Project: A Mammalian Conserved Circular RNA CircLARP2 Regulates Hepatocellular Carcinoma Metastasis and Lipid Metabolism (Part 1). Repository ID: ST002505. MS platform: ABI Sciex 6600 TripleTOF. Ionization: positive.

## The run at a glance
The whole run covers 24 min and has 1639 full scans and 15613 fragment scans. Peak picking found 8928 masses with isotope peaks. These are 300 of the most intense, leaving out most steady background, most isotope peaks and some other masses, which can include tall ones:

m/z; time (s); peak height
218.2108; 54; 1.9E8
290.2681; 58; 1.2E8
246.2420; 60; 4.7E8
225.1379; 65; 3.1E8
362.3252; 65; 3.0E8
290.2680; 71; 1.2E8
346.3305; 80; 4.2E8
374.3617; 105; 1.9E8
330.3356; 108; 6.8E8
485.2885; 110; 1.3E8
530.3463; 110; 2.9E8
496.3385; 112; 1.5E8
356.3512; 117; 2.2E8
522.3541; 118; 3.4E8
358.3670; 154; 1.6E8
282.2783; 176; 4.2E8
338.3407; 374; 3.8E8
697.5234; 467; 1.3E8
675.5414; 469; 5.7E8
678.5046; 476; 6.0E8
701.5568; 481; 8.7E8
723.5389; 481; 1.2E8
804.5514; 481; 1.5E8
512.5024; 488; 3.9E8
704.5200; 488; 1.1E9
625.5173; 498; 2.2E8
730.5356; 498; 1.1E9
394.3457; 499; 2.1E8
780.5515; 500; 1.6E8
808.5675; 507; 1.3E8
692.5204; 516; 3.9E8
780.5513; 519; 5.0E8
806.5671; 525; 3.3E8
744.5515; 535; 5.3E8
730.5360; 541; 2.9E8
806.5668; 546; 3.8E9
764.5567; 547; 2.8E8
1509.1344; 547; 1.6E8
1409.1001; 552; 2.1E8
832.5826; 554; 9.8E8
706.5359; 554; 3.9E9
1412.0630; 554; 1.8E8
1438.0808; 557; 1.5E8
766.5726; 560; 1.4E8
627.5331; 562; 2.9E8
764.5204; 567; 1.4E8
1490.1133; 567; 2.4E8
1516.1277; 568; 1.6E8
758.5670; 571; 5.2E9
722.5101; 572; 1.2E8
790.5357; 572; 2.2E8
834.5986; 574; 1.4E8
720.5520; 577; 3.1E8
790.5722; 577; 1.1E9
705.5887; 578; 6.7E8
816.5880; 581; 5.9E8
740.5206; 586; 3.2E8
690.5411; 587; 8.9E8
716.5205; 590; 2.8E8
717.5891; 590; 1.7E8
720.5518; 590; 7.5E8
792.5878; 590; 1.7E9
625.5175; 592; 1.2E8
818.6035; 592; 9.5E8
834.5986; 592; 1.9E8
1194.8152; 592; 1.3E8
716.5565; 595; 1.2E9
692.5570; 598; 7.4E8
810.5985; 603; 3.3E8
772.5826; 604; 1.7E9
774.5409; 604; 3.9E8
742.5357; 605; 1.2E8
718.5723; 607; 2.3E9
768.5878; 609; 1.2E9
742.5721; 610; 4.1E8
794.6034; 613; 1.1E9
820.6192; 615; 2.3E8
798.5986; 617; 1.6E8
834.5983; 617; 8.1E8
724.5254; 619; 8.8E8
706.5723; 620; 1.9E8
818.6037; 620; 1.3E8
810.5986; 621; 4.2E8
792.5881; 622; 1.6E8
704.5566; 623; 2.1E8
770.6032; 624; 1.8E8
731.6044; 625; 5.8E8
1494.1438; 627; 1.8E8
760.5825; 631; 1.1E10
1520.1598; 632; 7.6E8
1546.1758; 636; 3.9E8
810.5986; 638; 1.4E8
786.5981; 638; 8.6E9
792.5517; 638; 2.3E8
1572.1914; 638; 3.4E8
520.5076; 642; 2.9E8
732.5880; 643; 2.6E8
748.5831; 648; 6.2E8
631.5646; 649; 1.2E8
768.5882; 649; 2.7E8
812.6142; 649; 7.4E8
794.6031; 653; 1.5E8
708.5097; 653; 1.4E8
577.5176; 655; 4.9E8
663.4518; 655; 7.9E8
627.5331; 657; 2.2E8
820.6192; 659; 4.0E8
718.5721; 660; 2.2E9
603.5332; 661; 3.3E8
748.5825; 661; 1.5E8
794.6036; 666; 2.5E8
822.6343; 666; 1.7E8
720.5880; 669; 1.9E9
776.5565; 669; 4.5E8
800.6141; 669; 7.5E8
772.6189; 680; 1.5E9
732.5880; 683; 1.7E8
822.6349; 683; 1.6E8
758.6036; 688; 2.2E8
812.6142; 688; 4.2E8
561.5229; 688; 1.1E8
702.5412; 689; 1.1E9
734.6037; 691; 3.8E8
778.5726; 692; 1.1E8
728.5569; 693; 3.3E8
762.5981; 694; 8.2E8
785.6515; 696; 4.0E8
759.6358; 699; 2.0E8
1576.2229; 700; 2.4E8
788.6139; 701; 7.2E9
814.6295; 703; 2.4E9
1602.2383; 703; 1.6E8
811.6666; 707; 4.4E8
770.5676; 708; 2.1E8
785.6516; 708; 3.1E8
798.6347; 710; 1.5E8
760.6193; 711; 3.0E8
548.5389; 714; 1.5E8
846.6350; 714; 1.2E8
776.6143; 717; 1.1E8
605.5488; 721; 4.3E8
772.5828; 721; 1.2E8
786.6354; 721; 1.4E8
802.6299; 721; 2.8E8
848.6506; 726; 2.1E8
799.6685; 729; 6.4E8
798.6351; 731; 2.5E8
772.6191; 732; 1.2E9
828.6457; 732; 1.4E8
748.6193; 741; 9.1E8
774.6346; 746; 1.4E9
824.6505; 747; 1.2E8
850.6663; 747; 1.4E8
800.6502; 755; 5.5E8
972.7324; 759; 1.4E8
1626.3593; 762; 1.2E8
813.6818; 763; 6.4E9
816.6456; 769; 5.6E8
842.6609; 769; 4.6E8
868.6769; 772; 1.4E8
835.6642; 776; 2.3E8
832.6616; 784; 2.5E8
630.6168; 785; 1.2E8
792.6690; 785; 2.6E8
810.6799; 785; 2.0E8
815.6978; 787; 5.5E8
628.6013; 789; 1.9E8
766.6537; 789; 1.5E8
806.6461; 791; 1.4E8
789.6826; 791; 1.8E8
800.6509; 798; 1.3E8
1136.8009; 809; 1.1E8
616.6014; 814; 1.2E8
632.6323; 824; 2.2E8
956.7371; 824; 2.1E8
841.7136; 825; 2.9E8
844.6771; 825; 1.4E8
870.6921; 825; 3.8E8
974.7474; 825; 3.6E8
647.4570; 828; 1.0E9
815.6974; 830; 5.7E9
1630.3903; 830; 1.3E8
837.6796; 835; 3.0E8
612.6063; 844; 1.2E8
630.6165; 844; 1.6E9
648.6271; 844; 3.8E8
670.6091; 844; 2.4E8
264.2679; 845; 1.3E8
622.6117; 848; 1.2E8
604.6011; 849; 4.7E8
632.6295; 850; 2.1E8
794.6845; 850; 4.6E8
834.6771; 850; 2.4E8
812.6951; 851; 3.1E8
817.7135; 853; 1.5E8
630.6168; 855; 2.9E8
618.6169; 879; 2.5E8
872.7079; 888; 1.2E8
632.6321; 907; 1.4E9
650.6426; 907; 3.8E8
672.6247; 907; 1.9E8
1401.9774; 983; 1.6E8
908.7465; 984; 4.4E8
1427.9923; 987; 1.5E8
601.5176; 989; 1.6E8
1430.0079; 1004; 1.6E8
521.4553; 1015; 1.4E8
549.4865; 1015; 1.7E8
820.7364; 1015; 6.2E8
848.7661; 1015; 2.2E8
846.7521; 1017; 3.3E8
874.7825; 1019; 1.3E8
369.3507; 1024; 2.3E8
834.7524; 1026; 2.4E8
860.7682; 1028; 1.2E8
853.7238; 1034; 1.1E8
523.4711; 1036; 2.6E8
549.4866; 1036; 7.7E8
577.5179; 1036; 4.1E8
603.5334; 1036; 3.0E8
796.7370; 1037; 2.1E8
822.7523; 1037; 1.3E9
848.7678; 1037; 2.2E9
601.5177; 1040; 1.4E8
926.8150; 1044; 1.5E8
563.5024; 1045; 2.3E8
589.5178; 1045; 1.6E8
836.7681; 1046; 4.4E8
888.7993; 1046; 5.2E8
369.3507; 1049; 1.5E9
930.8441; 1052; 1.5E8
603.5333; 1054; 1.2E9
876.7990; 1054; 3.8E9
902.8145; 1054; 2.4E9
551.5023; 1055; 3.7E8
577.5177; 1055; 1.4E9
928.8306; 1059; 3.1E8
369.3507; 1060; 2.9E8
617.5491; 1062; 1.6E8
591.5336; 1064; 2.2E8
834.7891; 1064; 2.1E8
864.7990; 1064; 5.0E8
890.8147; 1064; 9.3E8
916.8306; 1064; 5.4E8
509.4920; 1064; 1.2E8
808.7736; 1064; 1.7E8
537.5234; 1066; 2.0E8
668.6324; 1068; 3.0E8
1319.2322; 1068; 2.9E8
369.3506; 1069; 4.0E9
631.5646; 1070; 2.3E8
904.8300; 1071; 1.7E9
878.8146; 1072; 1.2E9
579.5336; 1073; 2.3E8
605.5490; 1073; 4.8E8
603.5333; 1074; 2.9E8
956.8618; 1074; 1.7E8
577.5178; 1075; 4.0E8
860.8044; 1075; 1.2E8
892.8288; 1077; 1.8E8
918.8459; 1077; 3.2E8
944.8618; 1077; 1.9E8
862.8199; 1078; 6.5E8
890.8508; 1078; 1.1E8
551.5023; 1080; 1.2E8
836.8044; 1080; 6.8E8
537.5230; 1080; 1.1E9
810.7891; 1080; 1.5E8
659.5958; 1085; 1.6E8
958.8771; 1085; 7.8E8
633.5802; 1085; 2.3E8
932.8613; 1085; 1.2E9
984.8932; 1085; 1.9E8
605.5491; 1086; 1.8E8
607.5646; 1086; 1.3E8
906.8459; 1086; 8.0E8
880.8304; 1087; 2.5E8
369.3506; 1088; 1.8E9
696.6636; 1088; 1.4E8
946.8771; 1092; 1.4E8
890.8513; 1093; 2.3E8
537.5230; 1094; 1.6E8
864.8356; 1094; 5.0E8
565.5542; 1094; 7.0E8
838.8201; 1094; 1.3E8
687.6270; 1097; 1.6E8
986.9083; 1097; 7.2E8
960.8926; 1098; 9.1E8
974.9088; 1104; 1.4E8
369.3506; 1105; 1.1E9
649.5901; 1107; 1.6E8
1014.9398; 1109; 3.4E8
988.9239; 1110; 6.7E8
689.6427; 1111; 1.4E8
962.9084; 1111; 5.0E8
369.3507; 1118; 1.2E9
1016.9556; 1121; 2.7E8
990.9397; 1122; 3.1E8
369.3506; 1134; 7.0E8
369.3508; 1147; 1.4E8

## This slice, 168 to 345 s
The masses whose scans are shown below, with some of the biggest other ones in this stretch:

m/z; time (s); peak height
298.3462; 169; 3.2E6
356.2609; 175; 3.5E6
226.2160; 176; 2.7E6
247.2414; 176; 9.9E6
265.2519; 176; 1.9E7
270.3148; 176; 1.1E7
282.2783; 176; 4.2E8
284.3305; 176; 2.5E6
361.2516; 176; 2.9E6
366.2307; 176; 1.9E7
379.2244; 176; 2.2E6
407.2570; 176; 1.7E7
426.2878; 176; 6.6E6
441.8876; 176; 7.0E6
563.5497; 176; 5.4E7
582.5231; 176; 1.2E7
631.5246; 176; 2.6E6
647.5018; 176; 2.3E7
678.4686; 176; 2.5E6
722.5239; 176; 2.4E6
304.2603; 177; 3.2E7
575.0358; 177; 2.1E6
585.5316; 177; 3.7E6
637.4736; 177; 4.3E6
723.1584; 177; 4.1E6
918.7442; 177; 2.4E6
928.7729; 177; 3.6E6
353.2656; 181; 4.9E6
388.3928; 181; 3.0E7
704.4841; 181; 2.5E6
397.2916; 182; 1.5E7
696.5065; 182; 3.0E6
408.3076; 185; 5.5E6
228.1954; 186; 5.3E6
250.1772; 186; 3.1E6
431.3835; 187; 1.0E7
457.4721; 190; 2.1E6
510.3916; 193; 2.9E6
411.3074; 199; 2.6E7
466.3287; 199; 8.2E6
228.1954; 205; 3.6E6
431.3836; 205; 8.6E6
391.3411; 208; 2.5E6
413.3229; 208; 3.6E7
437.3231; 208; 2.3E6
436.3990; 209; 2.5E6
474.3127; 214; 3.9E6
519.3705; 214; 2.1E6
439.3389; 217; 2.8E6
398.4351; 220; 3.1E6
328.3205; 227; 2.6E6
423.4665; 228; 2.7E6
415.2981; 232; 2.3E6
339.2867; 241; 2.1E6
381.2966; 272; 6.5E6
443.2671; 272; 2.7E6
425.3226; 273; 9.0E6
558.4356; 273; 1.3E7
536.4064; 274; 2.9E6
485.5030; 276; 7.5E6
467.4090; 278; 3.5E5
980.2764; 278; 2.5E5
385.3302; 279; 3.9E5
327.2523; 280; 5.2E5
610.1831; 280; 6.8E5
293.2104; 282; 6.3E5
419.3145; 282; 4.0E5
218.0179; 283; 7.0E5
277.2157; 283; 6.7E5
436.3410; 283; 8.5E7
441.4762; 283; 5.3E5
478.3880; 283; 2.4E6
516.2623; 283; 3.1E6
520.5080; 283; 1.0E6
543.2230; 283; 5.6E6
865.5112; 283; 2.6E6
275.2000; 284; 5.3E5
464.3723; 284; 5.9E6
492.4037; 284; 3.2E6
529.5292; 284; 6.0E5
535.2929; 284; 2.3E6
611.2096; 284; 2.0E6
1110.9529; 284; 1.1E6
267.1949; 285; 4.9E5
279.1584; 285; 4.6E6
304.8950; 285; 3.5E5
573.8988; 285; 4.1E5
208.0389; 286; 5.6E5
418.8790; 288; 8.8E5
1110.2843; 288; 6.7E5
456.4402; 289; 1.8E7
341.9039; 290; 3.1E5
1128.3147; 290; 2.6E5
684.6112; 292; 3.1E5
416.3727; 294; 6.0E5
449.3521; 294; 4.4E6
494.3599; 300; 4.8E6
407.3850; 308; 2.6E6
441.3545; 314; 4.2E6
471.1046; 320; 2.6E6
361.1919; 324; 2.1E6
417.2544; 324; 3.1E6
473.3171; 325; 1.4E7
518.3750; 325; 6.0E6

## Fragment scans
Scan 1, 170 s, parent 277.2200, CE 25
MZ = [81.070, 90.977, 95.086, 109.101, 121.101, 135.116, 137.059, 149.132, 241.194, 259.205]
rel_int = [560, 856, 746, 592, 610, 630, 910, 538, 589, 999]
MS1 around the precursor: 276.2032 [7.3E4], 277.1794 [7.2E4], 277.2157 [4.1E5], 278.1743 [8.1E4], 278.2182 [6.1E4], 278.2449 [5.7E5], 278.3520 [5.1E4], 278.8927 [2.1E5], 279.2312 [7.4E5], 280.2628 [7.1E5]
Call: Not annotated.

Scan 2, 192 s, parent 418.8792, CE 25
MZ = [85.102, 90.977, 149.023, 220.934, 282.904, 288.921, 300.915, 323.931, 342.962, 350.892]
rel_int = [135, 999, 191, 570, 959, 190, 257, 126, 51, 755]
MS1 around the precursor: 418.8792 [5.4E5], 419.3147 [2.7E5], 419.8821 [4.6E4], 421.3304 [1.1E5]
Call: Likely inorganic or metal-containing ion.

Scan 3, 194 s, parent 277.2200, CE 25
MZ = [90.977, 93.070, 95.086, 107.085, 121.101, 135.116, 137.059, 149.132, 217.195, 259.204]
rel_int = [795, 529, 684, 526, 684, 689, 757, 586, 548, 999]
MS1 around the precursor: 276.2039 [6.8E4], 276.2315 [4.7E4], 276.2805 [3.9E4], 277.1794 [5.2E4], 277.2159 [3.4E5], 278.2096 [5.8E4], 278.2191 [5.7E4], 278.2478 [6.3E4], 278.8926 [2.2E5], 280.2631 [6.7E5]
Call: Unknown.

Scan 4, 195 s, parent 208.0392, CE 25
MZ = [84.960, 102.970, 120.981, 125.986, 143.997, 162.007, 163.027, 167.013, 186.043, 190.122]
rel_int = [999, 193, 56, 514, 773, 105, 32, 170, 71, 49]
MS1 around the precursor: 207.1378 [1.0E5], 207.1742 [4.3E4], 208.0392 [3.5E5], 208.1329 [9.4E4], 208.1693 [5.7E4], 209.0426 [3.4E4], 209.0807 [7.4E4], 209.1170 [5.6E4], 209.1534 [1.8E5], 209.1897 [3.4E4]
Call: Probably not a sample metabolite as such: calcium adduct ion, CaC7H10N3O2+.

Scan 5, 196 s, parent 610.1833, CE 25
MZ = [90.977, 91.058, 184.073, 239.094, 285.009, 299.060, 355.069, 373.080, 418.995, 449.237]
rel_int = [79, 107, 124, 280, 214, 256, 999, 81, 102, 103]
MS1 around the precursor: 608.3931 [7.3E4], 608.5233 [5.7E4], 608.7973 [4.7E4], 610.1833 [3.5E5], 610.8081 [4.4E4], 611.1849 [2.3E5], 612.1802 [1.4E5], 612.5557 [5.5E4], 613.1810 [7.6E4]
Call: Likely siloxane background ion.

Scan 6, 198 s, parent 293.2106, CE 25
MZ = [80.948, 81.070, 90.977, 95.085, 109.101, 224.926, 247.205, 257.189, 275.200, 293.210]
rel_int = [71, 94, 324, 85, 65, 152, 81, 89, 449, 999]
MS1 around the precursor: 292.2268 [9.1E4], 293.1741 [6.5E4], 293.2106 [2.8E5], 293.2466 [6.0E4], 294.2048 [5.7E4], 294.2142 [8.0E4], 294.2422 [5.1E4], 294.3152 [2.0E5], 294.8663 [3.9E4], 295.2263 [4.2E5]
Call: Ion formula C18H29O3+; adduct and structure open.

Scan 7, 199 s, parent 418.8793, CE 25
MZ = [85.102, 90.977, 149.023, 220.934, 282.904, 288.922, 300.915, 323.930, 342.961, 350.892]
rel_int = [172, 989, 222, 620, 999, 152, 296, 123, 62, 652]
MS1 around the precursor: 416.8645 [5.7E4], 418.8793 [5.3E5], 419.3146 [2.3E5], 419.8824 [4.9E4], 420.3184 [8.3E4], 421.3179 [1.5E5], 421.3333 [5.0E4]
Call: Likely inorganic or metal-containing ion.

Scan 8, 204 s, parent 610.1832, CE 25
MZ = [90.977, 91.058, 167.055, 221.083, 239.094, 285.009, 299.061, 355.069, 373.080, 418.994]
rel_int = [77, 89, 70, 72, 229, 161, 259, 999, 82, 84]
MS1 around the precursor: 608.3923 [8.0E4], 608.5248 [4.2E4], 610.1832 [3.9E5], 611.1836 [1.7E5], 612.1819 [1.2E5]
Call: Likely siloxane background ion.

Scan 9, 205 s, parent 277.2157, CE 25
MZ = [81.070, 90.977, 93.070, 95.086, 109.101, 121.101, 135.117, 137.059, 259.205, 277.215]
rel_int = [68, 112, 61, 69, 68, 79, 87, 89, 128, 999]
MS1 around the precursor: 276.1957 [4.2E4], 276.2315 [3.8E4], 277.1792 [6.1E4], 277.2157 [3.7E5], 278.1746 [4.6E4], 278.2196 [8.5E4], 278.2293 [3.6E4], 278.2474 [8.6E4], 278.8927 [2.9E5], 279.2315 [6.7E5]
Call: Fragment formulas: 137.059 C8H9O2+, 135.117 C10H15+, 121.101 C9H13+, 109.101 C8H13+, 95.086 C7H11+, 81.070 C6H9+. Ion formula C18H29O2+; adduct and structure open.

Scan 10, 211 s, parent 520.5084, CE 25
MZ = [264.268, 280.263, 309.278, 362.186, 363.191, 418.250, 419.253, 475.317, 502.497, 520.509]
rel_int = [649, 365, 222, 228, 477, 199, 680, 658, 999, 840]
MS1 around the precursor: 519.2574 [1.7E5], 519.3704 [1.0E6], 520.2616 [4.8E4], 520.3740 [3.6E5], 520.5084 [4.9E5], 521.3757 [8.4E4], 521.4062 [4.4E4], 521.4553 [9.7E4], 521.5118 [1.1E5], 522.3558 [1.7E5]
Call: Assigned ions: 502.497 C34H64NO+, 264.268 C18H34N+. The fragments point to ceramide: Cer 18:1;O2/16:0, C34H67NO3, [M+H-H2O]+.

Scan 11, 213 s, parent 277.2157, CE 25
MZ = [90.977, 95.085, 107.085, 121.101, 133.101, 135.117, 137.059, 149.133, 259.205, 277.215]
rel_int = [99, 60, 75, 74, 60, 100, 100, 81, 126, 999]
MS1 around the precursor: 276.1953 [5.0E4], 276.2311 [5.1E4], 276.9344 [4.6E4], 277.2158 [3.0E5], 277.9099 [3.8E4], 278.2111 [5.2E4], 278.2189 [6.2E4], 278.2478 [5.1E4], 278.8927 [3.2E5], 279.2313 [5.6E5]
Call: Ion formula C18H29O2+; adduct and structure open.

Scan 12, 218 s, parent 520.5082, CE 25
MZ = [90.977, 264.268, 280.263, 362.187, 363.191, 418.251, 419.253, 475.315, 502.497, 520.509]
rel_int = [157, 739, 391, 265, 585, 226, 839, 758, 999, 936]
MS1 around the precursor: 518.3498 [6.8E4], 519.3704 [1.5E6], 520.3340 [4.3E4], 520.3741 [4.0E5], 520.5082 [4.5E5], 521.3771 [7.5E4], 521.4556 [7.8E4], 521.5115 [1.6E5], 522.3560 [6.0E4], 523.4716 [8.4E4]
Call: Fragments are those of a ceramide. Mass fits Cer 18:1;O2/16:0, C34H67NO3, as [M+H-H2O]+.

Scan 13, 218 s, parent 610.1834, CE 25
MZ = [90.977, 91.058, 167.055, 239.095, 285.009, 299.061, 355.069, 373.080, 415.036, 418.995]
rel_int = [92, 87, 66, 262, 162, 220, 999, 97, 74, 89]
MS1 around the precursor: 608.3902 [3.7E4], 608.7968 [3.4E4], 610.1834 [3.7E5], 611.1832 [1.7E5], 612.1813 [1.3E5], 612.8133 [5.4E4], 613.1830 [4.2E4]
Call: Likely siloxane background ion.

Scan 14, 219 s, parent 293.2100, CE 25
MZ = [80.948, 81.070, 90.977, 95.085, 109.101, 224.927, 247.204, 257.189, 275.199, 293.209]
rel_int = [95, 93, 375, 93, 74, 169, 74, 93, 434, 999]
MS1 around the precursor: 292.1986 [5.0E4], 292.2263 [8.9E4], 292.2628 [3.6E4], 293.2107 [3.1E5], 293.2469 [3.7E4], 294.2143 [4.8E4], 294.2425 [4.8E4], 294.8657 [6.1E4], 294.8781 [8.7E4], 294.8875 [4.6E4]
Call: Precursor loses H2O to 275.199. Small ions: 95.085 C7H11+, 81.070 C6H9+.

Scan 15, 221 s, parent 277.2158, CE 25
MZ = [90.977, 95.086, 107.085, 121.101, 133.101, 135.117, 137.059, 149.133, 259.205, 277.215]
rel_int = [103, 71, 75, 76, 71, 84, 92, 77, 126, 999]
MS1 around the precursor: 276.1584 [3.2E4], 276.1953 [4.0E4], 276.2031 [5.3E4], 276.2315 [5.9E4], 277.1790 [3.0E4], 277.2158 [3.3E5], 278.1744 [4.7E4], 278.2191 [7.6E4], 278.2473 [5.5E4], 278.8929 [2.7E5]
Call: Ion formula C18H29O2+; adduct and structure open.

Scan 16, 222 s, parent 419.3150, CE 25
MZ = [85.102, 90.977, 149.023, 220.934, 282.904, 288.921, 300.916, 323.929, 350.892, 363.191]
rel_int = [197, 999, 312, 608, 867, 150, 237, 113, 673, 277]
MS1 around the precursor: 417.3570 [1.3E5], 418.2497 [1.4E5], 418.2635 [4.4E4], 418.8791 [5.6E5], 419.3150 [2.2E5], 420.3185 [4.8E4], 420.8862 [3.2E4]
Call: Ion formula C26H43O4+; adduct and structure open. Much of the strong signal is not assigned to this ion. The spectrum may be mixed.

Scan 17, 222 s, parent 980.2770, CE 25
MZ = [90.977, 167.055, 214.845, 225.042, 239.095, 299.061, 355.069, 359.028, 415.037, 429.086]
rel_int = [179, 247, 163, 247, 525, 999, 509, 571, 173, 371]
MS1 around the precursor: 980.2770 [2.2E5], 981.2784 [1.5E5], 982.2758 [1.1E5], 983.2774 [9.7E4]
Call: Likely siloxane background ion.

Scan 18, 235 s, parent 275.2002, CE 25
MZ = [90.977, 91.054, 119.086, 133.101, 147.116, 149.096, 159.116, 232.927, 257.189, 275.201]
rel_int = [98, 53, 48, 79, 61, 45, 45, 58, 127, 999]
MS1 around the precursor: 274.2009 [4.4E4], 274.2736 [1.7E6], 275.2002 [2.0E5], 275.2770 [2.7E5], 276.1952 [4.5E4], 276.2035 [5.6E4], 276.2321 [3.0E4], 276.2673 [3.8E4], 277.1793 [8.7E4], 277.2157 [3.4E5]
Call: Ion formula C18H27O2+; adduct and structure open. The spectrum may be mixed.

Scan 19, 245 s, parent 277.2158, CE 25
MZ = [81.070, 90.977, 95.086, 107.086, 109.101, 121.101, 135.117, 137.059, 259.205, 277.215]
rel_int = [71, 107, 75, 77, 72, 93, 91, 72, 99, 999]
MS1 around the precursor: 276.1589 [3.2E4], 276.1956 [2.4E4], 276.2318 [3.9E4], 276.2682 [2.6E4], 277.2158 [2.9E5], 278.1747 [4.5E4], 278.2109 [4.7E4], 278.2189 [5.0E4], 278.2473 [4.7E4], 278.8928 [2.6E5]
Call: Ion formula C18H29O2+; adduct and structure open.

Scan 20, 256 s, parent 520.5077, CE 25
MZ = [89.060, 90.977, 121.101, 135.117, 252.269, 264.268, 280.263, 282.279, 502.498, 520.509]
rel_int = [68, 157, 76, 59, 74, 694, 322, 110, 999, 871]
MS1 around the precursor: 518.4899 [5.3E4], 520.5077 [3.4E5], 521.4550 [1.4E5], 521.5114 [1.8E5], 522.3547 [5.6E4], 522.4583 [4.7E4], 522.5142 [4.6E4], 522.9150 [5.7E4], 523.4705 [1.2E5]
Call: Assigned ions: 502.498 C34H64NO+, 264.268 C18H34N+. ceramide; Cer 18:1;O2/16:0; C34H67NO3; [M+H-H2O]+.

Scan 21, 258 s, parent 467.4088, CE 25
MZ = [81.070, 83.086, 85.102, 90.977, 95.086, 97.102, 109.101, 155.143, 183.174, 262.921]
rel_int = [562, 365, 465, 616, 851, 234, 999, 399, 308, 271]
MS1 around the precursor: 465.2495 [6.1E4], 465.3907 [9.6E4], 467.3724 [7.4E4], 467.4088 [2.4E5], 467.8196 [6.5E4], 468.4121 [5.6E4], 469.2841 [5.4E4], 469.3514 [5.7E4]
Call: Small ions: 109.101 C8H13+, 95.086 C7H11+, 85.102 C6H13+, 83.086 C6H11+, 81.070 C6H9+.

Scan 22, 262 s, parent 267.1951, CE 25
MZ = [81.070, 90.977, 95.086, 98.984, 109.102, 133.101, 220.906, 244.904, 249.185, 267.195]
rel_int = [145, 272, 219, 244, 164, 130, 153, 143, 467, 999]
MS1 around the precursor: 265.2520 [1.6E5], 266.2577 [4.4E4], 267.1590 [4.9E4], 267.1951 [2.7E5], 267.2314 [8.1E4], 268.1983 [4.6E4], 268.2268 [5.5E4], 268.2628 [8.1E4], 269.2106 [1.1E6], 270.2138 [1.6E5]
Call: Ion formula C16H27O3+; adduct and structure open.

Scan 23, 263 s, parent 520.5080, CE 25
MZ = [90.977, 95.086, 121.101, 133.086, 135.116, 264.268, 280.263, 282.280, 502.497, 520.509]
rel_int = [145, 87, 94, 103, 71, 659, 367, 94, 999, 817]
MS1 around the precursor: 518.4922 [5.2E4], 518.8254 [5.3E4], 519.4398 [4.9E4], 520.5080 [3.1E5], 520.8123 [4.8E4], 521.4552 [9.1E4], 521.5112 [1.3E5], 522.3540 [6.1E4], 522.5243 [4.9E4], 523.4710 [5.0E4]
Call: Fragment formulas: 502.497 C34H64NO+, 280.263 C18H34NO+, 264.268 C18H34N+. Fragments are those of a ceramide. Mass fits Cer 18:1;O2/16:0, C34H67NO3, as [M+H-H2O]+. Double-bond positions are not determined.

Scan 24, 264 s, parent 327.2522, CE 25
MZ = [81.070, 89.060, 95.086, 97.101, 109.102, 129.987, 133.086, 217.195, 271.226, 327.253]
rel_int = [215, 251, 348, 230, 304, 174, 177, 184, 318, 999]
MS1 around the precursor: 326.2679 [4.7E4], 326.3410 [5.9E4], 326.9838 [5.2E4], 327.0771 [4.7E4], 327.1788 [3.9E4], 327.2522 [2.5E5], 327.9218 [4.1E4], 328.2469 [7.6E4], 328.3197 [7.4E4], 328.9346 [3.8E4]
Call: Fragments: 271.226 C16H31O3+, 217.195 C16H25+, 109.102 C8H13+, 97.101 C7H13+, 95.086 C7H11+, 81.070 C6H9+. Ion formula C19H35O4+; adduct and structure open.

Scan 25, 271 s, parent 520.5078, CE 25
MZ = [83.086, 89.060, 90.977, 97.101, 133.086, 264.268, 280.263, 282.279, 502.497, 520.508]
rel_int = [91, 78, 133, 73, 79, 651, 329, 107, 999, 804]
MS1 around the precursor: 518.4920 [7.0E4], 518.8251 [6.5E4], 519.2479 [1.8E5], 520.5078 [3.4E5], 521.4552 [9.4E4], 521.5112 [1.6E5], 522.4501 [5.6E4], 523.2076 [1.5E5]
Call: Assigned ions: 502.497 C34H64NO+, 282.279 C18H36NO+, 264.268 C18H34N+, 83.086 C6H11+. [M+H-H2O]+ of Cer 18:1;O2/16:0, C34H67NO3 (rule-based lipid annotation).

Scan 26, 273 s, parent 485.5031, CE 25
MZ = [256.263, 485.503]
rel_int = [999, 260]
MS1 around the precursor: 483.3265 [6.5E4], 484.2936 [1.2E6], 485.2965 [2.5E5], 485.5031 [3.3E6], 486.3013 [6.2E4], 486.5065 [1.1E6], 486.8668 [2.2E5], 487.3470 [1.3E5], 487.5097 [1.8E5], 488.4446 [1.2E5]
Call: Ion formula probably C30H65N2O2+.
Chance of each structure for C30H64N2O2 [M+H]+: 0.14 CCCCCCCCCCCCN(CCO)CCN(CCO)CCCCCCCCCCCC (in silico); 0.86 not listed

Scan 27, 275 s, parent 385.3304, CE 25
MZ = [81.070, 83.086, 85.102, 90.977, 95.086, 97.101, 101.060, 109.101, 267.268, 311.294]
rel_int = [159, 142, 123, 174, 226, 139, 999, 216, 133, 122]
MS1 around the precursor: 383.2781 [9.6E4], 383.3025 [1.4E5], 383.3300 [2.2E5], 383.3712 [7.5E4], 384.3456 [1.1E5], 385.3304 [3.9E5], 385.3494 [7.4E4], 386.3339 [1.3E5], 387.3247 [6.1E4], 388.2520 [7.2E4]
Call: Small ions: 109.101 C8H13+, 101.060 C5H9O2+, 95.086 C7H11+, 83.086 C6H11+, 81.070 C6H9+. Formula candidates: C23H45O4+, score 0.86. The first would be C23H44O4 as [M+H]+.

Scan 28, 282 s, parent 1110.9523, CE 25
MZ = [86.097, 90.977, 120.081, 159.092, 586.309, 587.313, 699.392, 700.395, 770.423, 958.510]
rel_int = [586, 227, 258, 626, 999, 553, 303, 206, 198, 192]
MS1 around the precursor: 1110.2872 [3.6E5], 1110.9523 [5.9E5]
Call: Small ions: 159.092 C10H11N2+, 120.081 C8H10N+, 86.097 C5H12N+. Often a marker: 159.092 (tryptophan immonium), 120.081 (phenylalanine immonium), 86.097 (leucine or isoleucine immonium); isomers are possible.

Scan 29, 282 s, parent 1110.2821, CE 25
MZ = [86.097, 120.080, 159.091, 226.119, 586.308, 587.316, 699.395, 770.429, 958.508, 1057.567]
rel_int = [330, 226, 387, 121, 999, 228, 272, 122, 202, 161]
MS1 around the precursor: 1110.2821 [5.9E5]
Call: Small ions: 120.080 C8H10N+, 86.097 C5H12N+. Often a marker: 120.080 (phenylalanine immonium), 86.097 (leucine or isoleucine immonium); isomers are possible.

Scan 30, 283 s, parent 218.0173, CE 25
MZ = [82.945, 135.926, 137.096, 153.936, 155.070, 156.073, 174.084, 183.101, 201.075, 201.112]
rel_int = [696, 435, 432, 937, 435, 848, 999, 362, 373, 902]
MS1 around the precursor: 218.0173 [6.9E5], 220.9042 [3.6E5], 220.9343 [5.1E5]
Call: No annotation.

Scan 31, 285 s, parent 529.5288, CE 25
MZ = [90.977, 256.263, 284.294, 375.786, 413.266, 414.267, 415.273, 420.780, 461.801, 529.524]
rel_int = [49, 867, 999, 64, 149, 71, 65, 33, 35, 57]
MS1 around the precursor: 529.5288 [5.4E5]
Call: Formula candidates: C32H69N2O3+, score 0.70. The first would be C32H68N2O3 as [M+H]+.

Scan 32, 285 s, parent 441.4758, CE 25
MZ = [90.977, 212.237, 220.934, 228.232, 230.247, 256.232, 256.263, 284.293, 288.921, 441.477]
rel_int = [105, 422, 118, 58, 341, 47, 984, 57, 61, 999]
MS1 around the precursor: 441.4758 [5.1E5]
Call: Fragment formulas: 256.263 C16H34NO+, 230.247 C14H32NO+, 228.232 C14H30NO+, 212.237 C14H30N+. Ion C28H61N2O+, likely [M+H]+ of C28H60N2O; structure open.
Chance of each structure for C28H60N2O [M+H]+: 0.12 CCCCCCCCCCCCNCCN(CCO)CCCCCCCCCCCC (in silico); 0.88 not listed

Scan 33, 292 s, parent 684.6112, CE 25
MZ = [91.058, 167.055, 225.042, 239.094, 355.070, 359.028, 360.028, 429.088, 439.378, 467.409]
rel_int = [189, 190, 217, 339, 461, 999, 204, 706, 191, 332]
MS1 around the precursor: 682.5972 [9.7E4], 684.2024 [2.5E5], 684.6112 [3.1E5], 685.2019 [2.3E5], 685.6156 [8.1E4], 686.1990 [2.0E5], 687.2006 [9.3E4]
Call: Likely siloxane background ion.

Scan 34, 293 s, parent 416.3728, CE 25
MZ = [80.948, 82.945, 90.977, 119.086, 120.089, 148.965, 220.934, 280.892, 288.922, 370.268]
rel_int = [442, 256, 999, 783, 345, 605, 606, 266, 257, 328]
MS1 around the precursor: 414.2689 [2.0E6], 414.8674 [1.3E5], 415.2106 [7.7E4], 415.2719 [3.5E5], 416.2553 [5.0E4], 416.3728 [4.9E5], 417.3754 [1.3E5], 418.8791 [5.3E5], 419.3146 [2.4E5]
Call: Small ions: 119.086 C9H11+.

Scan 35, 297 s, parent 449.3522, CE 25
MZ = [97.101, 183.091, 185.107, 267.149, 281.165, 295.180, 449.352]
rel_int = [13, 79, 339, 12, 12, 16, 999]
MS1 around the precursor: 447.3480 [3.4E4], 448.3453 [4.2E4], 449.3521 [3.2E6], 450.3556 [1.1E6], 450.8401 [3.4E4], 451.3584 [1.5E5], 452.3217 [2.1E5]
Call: Probably FA 18:1 amide of n-phenyl-1,4-benzenediamine, C30H44N2O, as [M+H]+.

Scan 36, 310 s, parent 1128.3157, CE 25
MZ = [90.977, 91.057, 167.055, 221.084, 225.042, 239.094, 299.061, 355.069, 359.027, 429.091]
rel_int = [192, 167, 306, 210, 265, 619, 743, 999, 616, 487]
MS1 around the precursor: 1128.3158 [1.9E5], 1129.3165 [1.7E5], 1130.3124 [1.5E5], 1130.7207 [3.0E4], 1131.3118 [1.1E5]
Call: Likely siloxane background ion.

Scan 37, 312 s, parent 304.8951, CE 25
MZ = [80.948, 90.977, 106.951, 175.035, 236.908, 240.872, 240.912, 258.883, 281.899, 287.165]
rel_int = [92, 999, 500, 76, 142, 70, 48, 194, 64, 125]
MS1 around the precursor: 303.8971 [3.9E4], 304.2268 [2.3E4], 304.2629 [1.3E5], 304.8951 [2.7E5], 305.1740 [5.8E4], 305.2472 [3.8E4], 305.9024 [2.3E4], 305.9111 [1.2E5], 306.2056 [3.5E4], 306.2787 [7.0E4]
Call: Likely inorganic or metal-containing ion. This scan alone may not settle the call.

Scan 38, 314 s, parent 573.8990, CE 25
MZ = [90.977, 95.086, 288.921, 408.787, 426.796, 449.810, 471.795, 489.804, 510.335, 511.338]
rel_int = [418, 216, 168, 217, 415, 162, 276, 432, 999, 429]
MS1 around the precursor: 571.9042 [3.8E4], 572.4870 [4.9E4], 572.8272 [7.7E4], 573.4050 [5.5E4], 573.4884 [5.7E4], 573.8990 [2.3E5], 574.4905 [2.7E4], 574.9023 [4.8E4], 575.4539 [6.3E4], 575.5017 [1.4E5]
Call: Likely inorganic or metal-containing ion. This scan alone may not settle the call.

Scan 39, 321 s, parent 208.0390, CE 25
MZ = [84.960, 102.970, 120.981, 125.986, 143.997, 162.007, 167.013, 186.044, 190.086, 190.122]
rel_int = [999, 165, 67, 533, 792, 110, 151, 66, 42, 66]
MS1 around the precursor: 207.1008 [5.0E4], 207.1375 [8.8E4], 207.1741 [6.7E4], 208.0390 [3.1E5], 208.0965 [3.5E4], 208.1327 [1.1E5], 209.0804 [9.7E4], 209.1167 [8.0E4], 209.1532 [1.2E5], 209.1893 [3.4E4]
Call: Probably not a sample metabolite as such: calcium adduct ion, CaC7H10N3O2+.

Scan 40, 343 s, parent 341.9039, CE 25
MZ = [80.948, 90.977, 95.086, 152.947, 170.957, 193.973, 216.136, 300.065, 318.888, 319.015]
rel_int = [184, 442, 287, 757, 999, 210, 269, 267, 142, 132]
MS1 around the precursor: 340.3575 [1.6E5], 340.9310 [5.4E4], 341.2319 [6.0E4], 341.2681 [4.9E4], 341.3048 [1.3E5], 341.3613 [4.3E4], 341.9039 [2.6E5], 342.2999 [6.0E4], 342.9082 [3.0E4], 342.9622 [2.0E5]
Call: Likely inorganic or metal-containing ion.

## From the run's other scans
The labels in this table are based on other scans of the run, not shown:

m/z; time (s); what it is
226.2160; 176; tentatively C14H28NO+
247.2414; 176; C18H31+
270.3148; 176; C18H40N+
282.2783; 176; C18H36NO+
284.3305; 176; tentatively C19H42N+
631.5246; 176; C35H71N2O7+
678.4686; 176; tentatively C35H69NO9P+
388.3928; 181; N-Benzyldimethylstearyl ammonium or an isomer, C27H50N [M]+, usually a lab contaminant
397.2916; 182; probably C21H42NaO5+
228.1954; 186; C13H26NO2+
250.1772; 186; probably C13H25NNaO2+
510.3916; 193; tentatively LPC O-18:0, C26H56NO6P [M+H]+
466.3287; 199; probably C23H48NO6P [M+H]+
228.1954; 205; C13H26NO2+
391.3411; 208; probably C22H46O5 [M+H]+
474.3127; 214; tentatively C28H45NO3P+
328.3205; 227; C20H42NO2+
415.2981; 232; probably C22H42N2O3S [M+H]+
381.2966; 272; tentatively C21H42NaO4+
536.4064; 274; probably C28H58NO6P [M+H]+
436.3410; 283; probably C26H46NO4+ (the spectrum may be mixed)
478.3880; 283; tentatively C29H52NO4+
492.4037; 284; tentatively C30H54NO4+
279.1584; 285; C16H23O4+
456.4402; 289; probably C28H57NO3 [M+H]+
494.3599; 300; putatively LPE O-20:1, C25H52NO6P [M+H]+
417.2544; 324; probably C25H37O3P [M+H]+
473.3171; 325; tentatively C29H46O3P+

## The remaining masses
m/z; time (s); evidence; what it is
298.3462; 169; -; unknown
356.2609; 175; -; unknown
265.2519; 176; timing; probably [M+H-NH3]+ of the molecule that gives 282.2783 (C18H35NO)
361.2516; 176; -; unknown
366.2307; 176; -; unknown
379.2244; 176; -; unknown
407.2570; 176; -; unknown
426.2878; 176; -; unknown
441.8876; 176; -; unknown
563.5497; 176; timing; probably [2M+H]+ of the molecule that gives 282.2783 (C18H35NO)
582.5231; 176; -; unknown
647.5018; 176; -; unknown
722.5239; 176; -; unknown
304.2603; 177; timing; probably [M+Na]+ of the molecule that gives 282.2783 (C18H35NO)
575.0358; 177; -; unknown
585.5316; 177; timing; probably [2M+Na]+ of the molecule that gives 282.2783 (C18H35NO)
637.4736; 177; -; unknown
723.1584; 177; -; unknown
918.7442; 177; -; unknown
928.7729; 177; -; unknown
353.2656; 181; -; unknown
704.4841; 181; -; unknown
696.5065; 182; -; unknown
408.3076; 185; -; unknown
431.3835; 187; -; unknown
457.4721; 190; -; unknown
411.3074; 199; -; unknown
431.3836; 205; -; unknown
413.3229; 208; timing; probably [M+Na]+ of the molecule that gives 391.3411 (C22H46O5)
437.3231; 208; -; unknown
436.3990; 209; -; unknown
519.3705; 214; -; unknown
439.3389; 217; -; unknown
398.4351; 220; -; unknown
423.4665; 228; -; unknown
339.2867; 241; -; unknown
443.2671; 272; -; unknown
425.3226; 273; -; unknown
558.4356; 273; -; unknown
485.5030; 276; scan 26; tentatively C30H65N2O2+
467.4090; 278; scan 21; unknown
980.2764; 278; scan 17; probably a siloxane background ion
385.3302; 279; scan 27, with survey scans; probably an isotope peak of 383.3295
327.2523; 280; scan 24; C19H35O4+
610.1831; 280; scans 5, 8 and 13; probably a siloxane background ion
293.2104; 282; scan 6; C18H29O3+
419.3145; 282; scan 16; probably C26H43O4+ (the spectrum may be mixed)
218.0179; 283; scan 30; unknown
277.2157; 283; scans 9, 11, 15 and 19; C18H29O2+
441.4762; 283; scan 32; probably C28H60N2O [M+H]+
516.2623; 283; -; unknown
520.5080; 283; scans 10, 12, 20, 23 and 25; Cer 18:1;O2/16:0, C34H67NO3 [M+H-H2O]+
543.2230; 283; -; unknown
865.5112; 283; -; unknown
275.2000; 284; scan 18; C18H27O2+ (the spectrum may be mixed)
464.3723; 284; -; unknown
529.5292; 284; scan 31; unknown
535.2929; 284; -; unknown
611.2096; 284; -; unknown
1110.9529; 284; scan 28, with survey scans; probably an isotope peak of 1109.9497
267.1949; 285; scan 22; C16H27O3+
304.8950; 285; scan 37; probably an inorganic or metal-containing ion
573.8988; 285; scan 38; probably an inorganic or metal-containing ion
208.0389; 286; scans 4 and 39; probably a calcium adduct ion
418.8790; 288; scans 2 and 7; probably an inorganic or metal-containing ion
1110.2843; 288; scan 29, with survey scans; probably an isotope peak of 1109.9497
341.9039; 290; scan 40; probably an inorganic or metal-containing ion
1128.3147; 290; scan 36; probably a siloxane background ion
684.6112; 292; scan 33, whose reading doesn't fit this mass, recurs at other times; unknown (perhaps background, or a peak's tail)
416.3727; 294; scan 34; unknown
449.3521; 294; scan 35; likely FA 18:1 amide of n-phenyl-1,4-benzenediamine, C30H44N2O [M+H]+
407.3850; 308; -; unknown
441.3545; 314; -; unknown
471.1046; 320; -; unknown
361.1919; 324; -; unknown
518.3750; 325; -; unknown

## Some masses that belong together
- At 176 s, 5 masses probably come from one molecule, C18H35NO: 282.2783 [M+H]+, 304.2603 [M+Na]+, 563.5497 [2M+H]+, 585.5316 [2M+Na]+ and 265.2519 [M+H-NH3]+.
- At 208 s, 2 masses probably come from one molecule, C22H46O5: 391.3411 [M+H]+ and 413.3229 [M+Na]+.